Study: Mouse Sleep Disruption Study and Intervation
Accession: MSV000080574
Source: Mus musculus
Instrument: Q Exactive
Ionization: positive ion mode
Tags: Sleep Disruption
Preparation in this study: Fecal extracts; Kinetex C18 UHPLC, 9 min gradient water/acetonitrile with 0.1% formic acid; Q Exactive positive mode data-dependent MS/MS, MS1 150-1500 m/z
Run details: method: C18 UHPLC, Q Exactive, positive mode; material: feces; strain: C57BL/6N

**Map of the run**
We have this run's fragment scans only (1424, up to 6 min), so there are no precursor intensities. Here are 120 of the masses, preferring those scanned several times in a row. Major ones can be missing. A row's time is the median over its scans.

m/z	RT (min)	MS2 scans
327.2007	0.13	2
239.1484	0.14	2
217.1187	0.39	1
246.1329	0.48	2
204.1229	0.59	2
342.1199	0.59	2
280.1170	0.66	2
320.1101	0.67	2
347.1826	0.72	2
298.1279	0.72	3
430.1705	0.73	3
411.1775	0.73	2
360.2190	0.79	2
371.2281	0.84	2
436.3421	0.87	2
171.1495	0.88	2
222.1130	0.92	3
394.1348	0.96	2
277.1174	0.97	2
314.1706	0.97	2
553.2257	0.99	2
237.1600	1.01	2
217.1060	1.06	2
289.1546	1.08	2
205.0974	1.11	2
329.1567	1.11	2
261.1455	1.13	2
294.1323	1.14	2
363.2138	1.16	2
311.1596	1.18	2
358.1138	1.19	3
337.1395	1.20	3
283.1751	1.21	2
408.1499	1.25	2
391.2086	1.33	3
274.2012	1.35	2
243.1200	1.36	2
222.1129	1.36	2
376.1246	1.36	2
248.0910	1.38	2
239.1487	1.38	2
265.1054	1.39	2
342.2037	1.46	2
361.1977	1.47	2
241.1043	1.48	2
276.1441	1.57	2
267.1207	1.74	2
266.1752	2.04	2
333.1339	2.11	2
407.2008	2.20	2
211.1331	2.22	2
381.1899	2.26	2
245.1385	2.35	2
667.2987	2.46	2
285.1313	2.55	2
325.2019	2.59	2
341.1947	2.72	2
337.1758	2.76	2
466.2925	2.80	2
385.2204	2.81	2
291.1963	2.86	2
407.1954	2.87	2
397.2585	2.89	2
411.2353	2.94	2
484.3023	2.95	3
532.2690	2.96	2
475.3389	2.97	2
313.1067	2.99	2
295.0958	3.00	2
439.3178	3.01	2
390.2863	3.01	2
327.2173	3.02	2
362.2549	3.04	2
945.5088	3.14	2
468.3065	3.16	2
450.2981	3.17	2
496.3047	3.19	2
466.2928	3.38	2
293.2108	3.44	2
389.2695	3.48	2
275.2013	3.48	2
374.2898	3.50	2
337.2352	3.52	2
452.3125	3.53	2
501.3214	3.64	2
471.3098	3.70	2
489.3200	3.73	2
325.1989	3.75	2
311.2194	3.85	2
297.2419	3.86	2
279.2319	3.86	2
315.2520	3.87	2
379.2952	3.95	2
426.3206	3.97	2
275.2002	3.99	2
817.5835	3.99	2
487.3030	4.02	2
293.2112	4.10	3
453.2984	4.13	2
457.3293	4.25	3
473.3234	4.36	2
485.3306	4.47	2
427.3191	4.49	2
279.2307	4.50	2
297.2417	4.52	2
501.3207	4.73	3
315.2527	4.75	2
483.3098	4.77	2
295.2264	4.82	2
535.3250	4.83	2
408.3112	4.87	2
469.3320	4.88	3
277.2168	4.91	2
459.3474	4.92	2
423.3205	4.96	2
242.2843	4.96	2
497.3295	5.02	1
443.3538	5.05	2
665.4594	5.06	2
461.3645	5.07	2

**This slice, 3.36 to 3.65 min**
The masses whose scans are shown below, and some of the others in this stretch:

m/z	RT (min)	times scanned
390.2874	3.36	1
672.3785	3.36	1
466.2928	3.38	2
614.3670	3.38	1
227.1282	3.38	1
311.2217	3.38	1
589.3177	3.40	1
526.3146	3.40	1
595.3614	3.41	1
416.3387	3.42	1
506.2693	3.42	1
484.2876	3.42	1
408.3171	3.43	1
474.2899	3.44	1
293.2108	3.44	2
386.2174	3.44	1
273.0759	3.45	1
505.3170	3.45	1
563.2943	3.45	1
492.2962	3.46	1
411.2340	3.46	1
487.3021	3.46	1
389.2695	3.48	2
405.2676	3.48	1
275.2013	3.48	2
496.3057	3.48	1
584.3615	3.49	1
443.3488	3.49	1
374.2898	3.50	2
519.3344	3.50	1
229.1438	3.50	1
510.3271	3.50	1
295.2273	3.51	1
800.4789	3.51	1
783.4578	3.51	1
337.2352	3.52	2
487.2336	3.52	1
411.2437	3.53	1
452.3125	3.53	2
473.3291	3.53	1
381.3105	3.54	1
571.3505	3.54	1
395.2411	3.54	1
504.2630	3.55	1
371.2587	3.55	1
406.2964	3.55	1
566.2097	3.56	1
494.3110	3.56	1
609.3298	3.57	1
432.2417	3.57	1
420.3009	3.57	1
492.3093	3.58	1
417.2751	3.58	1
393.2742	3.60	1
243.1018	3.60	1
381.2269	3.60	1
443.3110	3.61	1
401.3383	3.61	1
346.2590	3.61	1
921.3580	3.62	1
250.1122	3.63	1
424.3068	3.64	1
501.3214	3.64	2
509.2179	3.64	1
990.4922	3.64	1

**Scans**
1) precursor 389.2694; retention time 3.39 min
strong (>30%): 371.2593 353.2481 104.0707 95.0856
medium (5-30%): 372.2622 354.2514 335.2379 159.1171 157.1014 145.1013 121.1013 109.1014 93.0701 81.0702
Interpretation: Ion formula probably C24H37O4+. Likely class: Steroids and steroid derivatives.
Fragment ions:
371.2593 C24H35O3+
353.2481 C24H33O2+
335.2379 C24H31O+
159.1171 C12H15+
157.1014 C12H13+
145.1013 C11H13+
109.1014 C8H13+
95.0856 C7H11+
93.0701 C7H9+
81.0702 C6H9+

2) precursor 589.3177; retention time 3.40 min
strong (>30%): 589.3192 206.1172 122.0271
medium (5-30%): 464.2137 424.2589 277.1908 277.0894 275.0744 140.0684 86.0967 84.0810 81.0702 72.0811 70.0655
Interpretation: Low-mass fragments fit 86.0967 C5H12N+, 84.0810 C5H10N+, 81.0702 C6H9+, 72.0811 C4H10N+, 70.0655 C4H8N+.

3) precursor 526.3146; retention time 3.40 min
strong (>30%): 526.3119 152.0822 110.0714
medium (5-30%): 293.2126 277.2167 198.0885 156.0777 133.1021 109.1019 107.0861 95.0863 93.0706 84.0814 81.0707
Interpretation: Low-mass fragments fit 109.1019 C8H13+, 107.0861 C8H11+, 95.0863 C7H11+, 93.0706 C7H9+, 84.0814 C5H10N+, 81.0707 C6H9+.

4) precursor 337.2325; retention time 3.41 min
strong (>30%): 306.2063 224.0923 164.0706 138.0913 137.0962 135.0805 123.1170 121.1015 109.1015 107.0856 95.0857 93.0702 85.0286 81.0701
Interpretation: Low-mass fragments fit 123.1170 C9H15+, 109.1015 C8H13+, 107.0856 C8H11+, 95.0857 C7H11+, 93.0702 C7H9+, 85.0286 C4H5O2+, 81.0701 C6H9+.

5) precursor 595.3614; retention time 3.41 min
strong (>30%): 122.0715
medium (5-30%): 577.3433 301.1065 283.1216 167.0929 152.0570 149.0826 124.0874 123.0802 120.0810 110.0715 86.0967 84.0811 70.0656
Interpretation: Low-mass fragments fit 120.0810 C8H10N+, 86.0967 C5H12N+, 84.0811 C5H10N+, 70.0656 C4H8N+.

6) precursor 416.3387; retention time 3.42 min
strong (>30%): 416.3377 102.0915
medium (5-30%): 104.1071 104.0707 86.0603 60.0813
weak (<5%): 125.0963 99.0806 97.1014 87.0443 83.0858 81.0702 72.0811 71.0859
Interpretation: Ion formula probably C23H46NO5+. This scan alone may not settle the call.
Fragment ions:
416.3377 C23H46NO5+ (precursor)
125.0963 C8H13O+
104.1071 C5H14NO+
104.0707 C4H10NO2+
102.0915 C5H12NO+
99.0806 C6H11O+
97.1014 C7H13+
87.0443 C4H7O2+
86.0603 C4H8NO+
83.0858 C6H11+
81.0702 C6H9+
72.0811 C4H10N+
71.0859 C5H11+
60.0813 C3H10N+

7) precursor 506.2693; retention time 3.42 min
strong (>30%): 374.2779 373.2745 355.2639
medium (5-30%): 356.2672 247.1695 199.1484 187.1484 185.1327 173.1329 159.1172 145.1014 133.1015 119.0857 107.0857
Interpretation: Formula candidates: C26H40N3O5S+, score 0.11. Low-mass fragments fit 173.1329 C13H17+, 159.1172 C12H15+, 145.1014 C11H13+, 119.0857 C9H11+, 107.0857 C8H11+.

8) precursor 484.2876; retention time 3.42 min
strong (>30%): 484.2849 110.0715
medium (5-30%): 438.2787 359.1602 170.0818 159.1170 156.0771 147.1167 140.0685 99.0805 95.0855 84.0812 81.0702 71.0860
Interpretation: Low-mass fragments fit 170.0818 C8H12NO3+, 159.1170 C12H15+, 147.1167 C11H15+, 95.0855 C7H11+, 84.0812 C5H10N+, 81.0702 C6H9+, 71.0860 C5H11+.

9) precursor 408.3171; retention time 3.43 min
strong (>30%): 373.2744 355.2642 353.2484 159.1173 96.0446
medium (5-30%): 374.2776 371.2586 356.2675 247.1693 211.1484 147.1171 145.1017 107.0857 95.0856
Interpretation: Low-mass fragments fit 159.1173 C12H15+, 147.1171 C11H15+, 145.1017 C11H13+, 107.0857 C8H11+, 95.0856 C7H11+.

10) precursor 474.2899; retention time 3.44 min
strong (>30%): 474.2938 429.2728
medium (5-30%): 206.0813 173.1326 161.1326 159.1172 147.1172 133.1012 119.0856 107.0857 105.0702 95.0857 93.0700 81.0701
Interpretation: Low-mass fragments fit 173.1326 C13H17+, 161.1326 C12H17+, 159.1172 C12H15+, 147.1172 C11H15+, 119.0856 C9H11+, 107.0857 C8H11+, 105.0702 C8H9+, 95.0857 C7H11+, 93.0700 C7H9+, 81.0701 C6H9+.

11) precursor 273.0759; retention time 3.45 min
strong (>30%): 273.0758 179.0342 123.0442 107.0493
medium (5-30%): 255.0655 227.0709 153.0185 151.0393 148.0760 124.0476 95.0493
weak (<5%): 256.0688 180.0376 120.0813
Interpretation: [M+H]+ of C15H12O5; best candidate, uncertain: BIDD:ER0071, O=C1c2c(O)cc(O)cc2OCC1c1ccc(O)cc1. Likely class: Isoflavonoids.
Chance of each structure for C15H12O5 [M+H]+:
BIDD:ER0071, O=C1c2c(O)cc(O)cc2OCC1c1ccc(O)cc1: 0.52
6-Hydroxydihydrodaidzein, O=C1c2cc(O)c(O)cc2OCC1c1ccc(O)cc1: 0.18
8-Hydroxydihydrodaidzein, O=C1c2ccc(O)c(O)c2OCC1c1ccc(O)cc1: 0.05
7,8-dihydroxy-3-(4-hydroxyphenyl)-3,4-dihydrochromen-2-one, O=C1Oc2c(ccc(O)c2O)CC1c1ccc(O)cc1: 0.04
none of these: 0.21
Fragment ions:
273.0758 C15H13O5+ (precursor)
255.0655 C15H11O4+
227.0709 C14H11O3+
179.0342 C9H7O4+
153.0185 C7H5O4+
151.0393 C8H7O3+
123.0442 C7H7O2+
107.0493 C7H7O+
95.0493 C6H7O+

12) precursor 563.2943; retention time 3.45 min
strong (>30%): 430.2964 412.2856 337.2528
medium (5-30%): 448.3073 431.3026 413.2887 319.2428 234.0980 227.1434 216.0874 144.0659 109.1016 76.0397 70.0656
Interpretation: Low-mass fragments fit 144.0659 C6H10NO3+, 109.1016 C8H13+, 76.0397 C2H6NO2+, 70.0656 C4H8N+.

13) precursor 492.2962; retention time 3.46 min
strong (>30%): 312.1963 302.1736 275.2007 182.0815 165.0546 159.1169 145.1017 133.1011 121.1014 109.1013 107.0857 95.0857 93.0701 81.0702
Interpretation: Likely formula C27H41NO7 ([M+H]+, ion C27H42NO7+).
Fragment ions:
312.1963 C20H26NO2+
275.2007 C18H27O2+
182.0815 C9H12NO3+
165.0546 C9H9O3+
159.1169 C12H15+
145.1017 C11H13+
109.1013 C8H13+
107.0857 C8H11+
95.0857 C7H11+
93.0701 C7H9+
81.0702 C6H9+

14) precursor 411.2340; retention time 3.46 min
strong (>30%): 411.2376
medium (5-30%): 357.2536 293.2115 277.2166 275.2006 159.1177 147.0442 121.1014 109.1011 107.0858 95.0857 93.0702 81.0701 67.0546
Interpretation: Low-mass fragments fit 159.1177 C12H15+, 109.1011 C8H13+, 107.0858 C8H11+, 95.0857 C7H11+, 93.0702 C7H9+, 81.0701 C6H9+, 67.0546 C5H7+.

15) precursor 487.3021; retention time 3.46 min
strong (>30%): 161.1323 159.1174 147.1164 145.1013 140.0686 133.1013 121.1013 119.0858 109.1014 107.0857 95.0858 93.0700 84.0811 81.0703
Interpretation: Low-mass fragments fit 161.1323 C12H17+, 159.1174 C12H15+, 147.1164 C11H15+, 145.1013 C11H13+, 119.0858 C9H11+, 109.1014 C8H13+, 107.0857 C8H11+, 95.0858 C7H11+, 93.0700 C7H9+, 84.0811 C5H10N+, 81.0703 C6H9+.

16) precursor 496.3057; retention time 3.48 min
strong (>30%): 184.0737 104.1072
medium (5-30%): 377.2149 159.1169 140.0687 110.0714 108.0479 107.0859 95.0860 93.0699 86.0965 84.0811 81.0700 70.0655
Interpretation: Ion formula probably C23H47NO8P+. Likely class: Glycerophospholipids.
Fragment ions:
184.0737 C5H15NO4P+
159.1169 C12H15+
107.0859 C8H11+
104.1072 C5H14NO+
95.0860 C7H11+
93.0699 C7H9+
86.0965 C5H12N+
84.0811 C5H10N+
81.0700 C6H9+
70.0655 C4H8N+

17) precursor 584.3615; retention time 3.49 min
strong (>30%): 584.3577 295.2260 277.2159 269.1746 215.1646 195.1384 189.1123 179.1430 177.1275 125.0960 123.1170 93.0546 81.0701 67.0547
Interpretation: Ion formula probably C27H54NO12+.
Fragment ions:
295.2260 C18H31O3+
277.2159 C18H29O2+
269.1746 C15H25O4+
215.1646 C12H23O3+
195.1384 C12H19O2+
189.1123 C9H17O4+
179.1430 C12H19O+
177.1275 C12H17O+
125.0960 C8H13O+
123.1170 C9H15+
93.0546 C3H9O3+
81.0701 C6H9+
67.0547 C5H7+

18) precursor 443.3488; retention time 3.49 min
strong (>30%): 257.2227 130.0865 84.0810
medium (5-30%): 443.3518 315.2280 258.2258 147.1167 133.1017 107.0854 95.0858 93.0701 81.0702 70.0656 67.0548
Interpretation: Formula candidates: C24H47N2O5+, score 0.71. If C24H47N2O5+: assigned product ions: 315.2280 C16H31N2O4+, 257.2227 C14H29N2O2+, 147.1167 C11H15+, 130.0865 C6H12NO2+, 107.0854 C8H11+, 95.0858 C7H11+, 93.0701 C7H9+, 84.0810 C5H10N+, 81.0702 C6H9+, 70.0656 C4H8N+, 67.0548 C5H7+.

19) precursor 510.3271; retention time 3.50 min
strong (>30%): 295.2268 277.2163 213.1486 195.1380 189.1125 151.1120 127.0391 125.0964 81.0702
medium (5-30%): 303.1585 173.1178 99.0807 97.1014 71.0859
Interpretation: Likely formula C24H44O10 ([M+NH4]+, ion C24H48NO10+). This scan alone may not settle the call.
Fragment ions:
277.2163 C18H29O2+
213.1486 C12H21O3+
195.1380 C12H19O2+
189.1125 C9H17O4+
173.1178 C9H17O3+
151.1120 C10H15O+
127.0391 C6H7O3+
125.0964 C8H13O+
99.0807 C6H11O+
97.1014 C7H13+
81.0702 C6H9+
71.0859 C5H11+

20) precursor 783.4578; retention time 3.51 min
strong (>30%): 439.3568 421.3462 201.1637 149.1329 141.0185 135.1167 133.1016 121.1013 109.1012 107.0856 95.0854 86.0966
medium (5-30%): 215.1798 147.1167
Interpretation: Low-mass fragments fit 149.1329 C11H17+, 147.1167 C11H15+, 135.1167 C10H15+, 109.1012 C8H13+, 107.0856 C8H11+, 95.0854 C7H11+, 86.0966 C5H12N+.

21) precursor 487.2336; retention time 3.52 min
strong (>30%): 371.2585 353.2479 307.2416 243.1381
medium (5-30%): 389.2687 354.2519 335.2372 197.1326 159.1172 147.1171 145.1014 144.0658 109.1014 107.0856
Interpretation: Likely formula C24H38O8S ([M+H]+, ion C24H39O8S+).
Fragment ions:
389.2687 C24H37O4+
307.2416 C23H31+
243.1381 C16H19O2+
197.1326 C15H17+
159.1172 C12H15+
147.1171 C11H15+
145.1014 C11H13+
109.1014 C8H13+
107.0856 C8H11+

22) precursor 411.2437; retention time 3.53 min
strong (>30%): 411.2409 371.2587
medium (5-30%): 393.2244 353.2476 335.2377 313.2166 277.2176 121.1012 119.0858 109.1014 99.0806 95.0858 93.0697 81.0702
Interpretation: Low-mass fragments fit 119.0858 C9H11+, 109.1014 C8H13+, 95.0858 C7H11+, 93.0697 C7H9+, 81.0702 C6H9+.

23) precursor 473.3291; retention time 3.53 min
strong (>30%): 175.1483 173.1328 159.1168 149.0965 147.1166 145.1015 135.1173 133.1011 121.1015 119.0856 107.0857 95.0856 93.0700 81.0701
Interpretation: Low-mass fragments fit 173.1328 C13H17+, 159.1168 C12H15+, 149.0965 C10H13O+, 147.1166 C11H15+, 145.1015 C11H13+, 135.1173 C10H15+, 119.0856 C9H11+, 107.0857 C8H11+, 95.0856 C7H11+, 93.0700 C7H9+, 81.0701 C6H9+.

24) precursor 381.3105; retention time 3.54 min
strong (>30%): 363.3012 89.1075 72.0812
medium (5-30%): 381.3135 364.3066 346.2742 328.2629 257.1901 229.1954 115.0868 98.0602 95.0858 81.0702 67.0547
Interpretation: Likely formula C22H40N2O3 ([M+H]+, ion C22H41N2O3+).
Chance of each structure for C22H40N2O3 [M+H]+:
CCCCCC(O)C=CC1CCC(=O)C1CCCCC(=O)NCCCCN (in silico): 0.11
none of these: 0.89
Fragment ions:
381.3135 C22H41N2O3+ (precursor)
363.3012 C22H39N2O2+
346.2742 C22H36NO2+
328.2629 C22H34NO+
115.0868 C5H11N2O+
98.0602 C5H8NO+
95.0858 C7H11+
89.1075 C4H13N2+
81.0702 C6H9+
72.0812 C4H10N+
67.0547 C5H7+

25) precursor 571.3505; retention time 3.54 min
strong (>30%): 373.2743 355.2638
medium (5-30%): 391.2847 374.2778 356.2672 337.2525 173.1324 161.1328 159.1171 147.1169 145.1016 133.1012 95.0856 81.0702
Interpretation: Likely formula C30H50O10 ([M+H]+, ion C30H51O10+).
Chance of each structure for C30H50O10 [M+H]+:
CC(CCC(=O)O)C1CCC2C3C(O)C(O)C4CC(OC5OC(CO)C(O)C(O)C5O)CCC4(C)C3CCC12C: 0.10
CC(CCC(=O)O)C1CCC2C3C(O)C(OC4OC(CO)C(O)C(O)C4O)C4CC(O)CCC4(C)C3CCC12C (in silico): 0.06
none of these: 0.84
Fragment ions:
391.2847 C24H39O4+
373.2743 C24H37O3+
173.1324 C13H17+
161.1328 C12H17+
159.1171 C12H15+
147.1169 C11H15+
145.1016 C11H13+
95.0856 C7H11+
81.0702 C6H9+

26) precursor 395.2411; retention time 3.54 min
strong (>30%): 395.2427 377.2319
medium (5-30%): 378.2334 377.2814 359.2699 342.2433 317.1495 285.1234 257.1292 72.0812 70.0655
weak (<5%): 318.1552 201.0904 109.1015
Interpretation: Neutral losses: H2O to 377.2319. Low-mass fragments fit 109.1015 C8H13+, 72.0812 C4H10N+, 70.0655 C4H8N+.

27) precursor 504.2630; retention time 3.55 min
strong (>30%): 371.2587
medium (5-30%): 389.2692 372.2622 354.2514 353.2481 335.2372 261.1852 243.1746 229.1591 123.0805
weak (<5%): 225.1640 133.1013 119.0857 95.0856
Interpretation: Elutes with scan 21, and together they fit one molecule, C24H38O8S, as [M+H]+ there and [M+NH4]+ here. The ion is then C24H42NO8S+.

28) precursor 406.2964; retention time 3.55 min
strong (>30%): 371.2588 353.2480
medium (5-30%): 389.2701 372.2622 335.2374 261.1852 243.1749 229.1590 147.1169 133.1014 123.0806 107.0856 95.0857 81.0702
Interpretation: [M+NH4]+ of C24H36O4; a weak lead is 3,12-Diketocholanic acid, CC(CCC(=O)O)C1CCC2C3CCC4CC(=O)CCC4(C)C3CC(=O)C12C or something close to it. This scan alone may not settle the call.
Chance of each structure for C24H36O4 [M+NH4]+:
3,12-Diketocholanic acid, CC(CCC(=O)O)C1CCC2C3CCC4CC(=O)CCC4(C)C3CC(=O)C12C: 0.39
3,6-Diketocholanic acid, CC(CCC(=O)O)C1CCC2C3CC(=O)C4CC(=O)CCC4(C)C3CCC12C: 0.05
none of these: 0.56
Fragment ions:
389.2701 C24H37O4+
371.2588 C24H35O3+
353.2480 C24H33O2+
335.2374 C24H31O+
261.1852 C17H25O2+
243.1749 C17H23O+
229.1590 C16H21O+
147.1169 C11H15+
123.0806 C8H11O+
107.0856 C8H11+
95.0857 C7H11+
81.0702 C6H9+

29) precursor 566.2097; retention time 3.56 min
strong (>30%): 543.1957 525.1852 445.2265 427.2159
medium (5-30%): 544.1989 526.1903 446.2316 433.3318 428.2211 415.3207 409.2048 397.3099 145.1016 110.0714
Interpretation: Low-mass fragments fit 145.1016 C11H13+.

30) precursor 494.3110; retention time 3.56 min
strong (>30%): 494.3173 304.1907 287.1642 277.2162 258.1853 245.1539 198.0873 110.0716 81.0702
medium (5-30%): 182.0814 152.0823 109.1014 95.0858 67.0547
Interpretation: Likely formula C27H43NO7 ([M+H]+, ion C27H44NO7+). This scan alone may not settle the call.
Fragment ions:
494.3173 C27H44NO7+ (precursor)
304.1907 C18H26NO3+
287.1642 C18H23O3+
277.2162 C18H29O2+
258.1853 C17H24NO+
245.1539 C16H21O2+
182.0814 C9H12NO3+
109.1014 C8H13+
95.0858 C7H11+
81.0702 C6H9+
67.0547 C5H7+

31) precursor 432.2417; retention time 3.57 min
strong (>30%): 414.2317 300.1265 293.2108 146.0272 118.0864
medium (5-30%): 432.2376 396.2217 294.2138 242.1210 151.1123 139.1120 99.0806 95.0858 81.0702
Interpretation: Ion formula probably C21H38NO6S+. This scan alone may not settle the call.
Fragment ions:
432.2376 C21H38NO6S+ (precursor)
414.2317 C21H36NO5S+
396.2217 C21H34NO4S+
300.1265 C14H22NO4S+
293.2108 C18H29O3+
242.1210 C12H20NO2S+
151.1123 C10H15O+
146.0272 C5H8NO2S+
139.1120 C9H15O+
118.0864 C5H12NO2+
99.0806 C6H11O+
95.0858 C7H11+
81.0702 C6H9+

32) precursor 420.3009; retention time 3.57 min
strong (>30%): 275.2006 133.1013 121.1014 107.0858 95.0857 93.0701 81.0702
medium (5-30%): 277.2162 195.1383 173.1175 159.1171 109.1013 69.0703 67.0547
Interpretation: Low-mass fragments fit 159.1171 C12H15+, 109.1013 C8H13+, 107.0858 C8H11+, 95.0857 C7H11+, 93.0701 C7H9+, 81.0702 C6H9+, 69.0703 C5H9+, 67.0547 C5H7+.

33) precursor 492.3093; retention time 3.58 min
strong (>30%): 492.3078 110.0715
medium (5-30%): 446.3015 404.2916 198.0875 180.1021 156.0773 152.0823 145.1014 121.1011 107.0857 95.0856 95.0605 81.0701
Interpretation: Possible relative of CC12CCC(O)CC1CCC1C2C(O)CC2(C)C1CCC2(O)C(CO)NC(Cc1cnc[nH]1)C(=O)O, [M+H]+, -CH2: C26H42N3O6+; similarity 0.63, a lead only. Formula candidates: C26H42N3O6+, score 0.22. Low-mass fragments fit 145.1014 C11H13+, 107.0857 C8H11+, 95.0856 C7H11+, 95.0605 C5H7N2+, 81.0701 C6H9+.

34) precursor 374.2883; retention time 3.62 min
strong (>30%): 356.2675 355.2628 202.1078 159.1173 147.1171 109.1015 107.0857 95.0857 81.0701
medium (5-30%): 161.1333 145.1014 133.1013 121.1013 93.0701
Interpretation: Low-mass fragments fit 161.1333 C12H17+, 159.1173 C12H15+, 147.1171 C11H15+, 145.1014 C11H13+, 109.1015 C8H13+, 107.0857 C8H11+, 95.0857 C7H11+, 93.0701 C7H9+, 81.0701 C6H9+.

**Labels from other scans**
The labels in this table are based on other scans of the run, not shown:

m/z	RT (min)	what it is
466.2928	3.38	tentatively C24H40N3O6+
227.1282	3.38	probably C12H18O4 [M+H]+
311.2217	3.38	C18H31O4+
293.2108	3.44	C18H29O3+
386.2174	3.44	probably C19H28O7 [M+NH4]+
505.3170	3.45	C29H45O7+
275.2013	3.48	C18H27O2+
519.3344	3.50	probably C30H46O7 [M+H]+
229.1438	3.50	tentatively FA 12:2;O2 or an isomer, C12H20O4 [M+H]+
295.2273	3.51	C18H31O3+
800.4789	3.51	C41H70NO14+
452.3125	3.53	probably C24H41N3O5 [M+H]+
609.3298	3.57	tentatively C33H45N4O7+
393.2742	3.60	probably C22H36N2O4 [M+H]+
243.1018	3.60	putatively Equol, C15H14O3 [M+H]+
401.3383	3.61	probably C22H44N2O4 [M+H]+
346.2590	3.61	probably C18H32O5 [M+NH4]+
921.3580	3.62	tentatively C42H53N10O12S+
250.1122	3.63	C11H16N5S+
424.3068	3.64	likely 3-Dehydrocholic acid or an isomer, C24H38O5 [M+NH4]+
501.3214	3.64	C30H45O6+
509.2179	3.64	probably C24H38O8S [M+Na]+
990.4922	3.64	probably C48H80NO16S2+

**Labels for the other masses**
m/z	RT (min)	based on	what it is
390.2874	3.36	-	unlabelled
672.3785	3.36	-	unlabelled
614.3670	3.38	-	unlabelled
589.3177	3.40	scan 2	unlabelled
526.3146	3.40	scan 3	unlabelled
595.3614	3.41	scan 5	unlabelled
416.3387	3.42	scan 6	tentatively C23H46NO5+
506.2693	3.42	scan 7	unlabelled
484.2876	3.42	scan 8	unlabelled
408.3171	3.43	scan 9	unlabelled
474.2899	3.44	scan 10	unlabelled
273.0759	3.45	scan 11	tentatively BIDD:ER0071, C15H12O5 [M+H]+
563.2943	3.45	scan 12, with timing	probably [M+2Na-H]+ of the molecule that gives 519.3344 (C30H46O7)
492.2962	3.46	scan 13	probably C27H41NO7 [M+H]+
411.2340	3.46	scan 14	unlabelled
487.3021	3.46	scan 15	unlabelled
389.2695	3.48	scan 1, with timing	probably [M+H]+ of the molecule that gives 406.2964 (tentatively 3,12-Diketocholanic acid or an isomer)
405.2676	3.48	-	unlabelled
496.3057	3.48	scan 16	tentatively C23H47NO8P+
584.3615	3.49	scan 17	tentatively C27H54NO12+
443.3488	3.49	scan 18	unlabelled
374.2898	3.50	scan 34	unlabelled
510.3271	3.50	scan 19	probably C24H44O10 [M+NH4]+
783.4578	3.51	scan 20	unlabelled
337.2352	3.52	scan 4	unlabelled
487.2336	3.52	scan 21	probably C24H38O8S [M+H]+
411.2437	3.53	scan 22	unlabelled
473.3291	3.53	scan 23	unlabelled
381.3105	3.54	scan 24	probably C22H40N2O3 [M+H]+
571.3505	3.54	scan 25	probably C30H50O10 [M+H]+
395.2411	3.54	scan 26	unlabelled
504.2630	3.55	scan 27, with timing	probably [M+NH4]+ of the molecule that gives 487.2336 (C24H38O8S)
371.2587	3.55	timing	probably [M+H-H2O]+ of the molecule that gives 406.2964 (tentatively 3,12-Diketocholanic acid or an isomer)
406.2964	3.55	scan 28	tentatively 3,12-Diketocholanic acid or an isomer, C24H36O4 [M+NH4]+
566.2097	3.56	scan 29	unlabelled
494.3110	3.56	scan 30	probably C27H43NO7 [M+H]+
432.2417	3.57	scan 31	tentatively C21H38NO6S+
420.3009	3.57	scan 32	unlabelled
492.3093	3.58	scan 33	unlabelled
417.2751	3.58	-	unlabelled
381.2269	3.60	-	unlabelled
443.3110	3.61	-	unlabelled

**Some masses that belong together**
- At 3.50 min, 2 masses probably come from one molecule, C30H46O7: 519.3344 [M+H]+ and 563.2943 [M+2Na-H]+.
- At 3.52 min, 2 masses probably come from one molecule, C24H38O8S: 487.2336 [M+H]+ and 504.2630 [M+NH4]+.
- At 3.55 min, 3 masses probably come from one molecule, tentatively 3,12-Diketocholanic acid or an isomer (C24H36O4): 406.2964 [M+NH4]+, 389.2695 [M+H]+ and 371.2587 [M+H-H2O]+.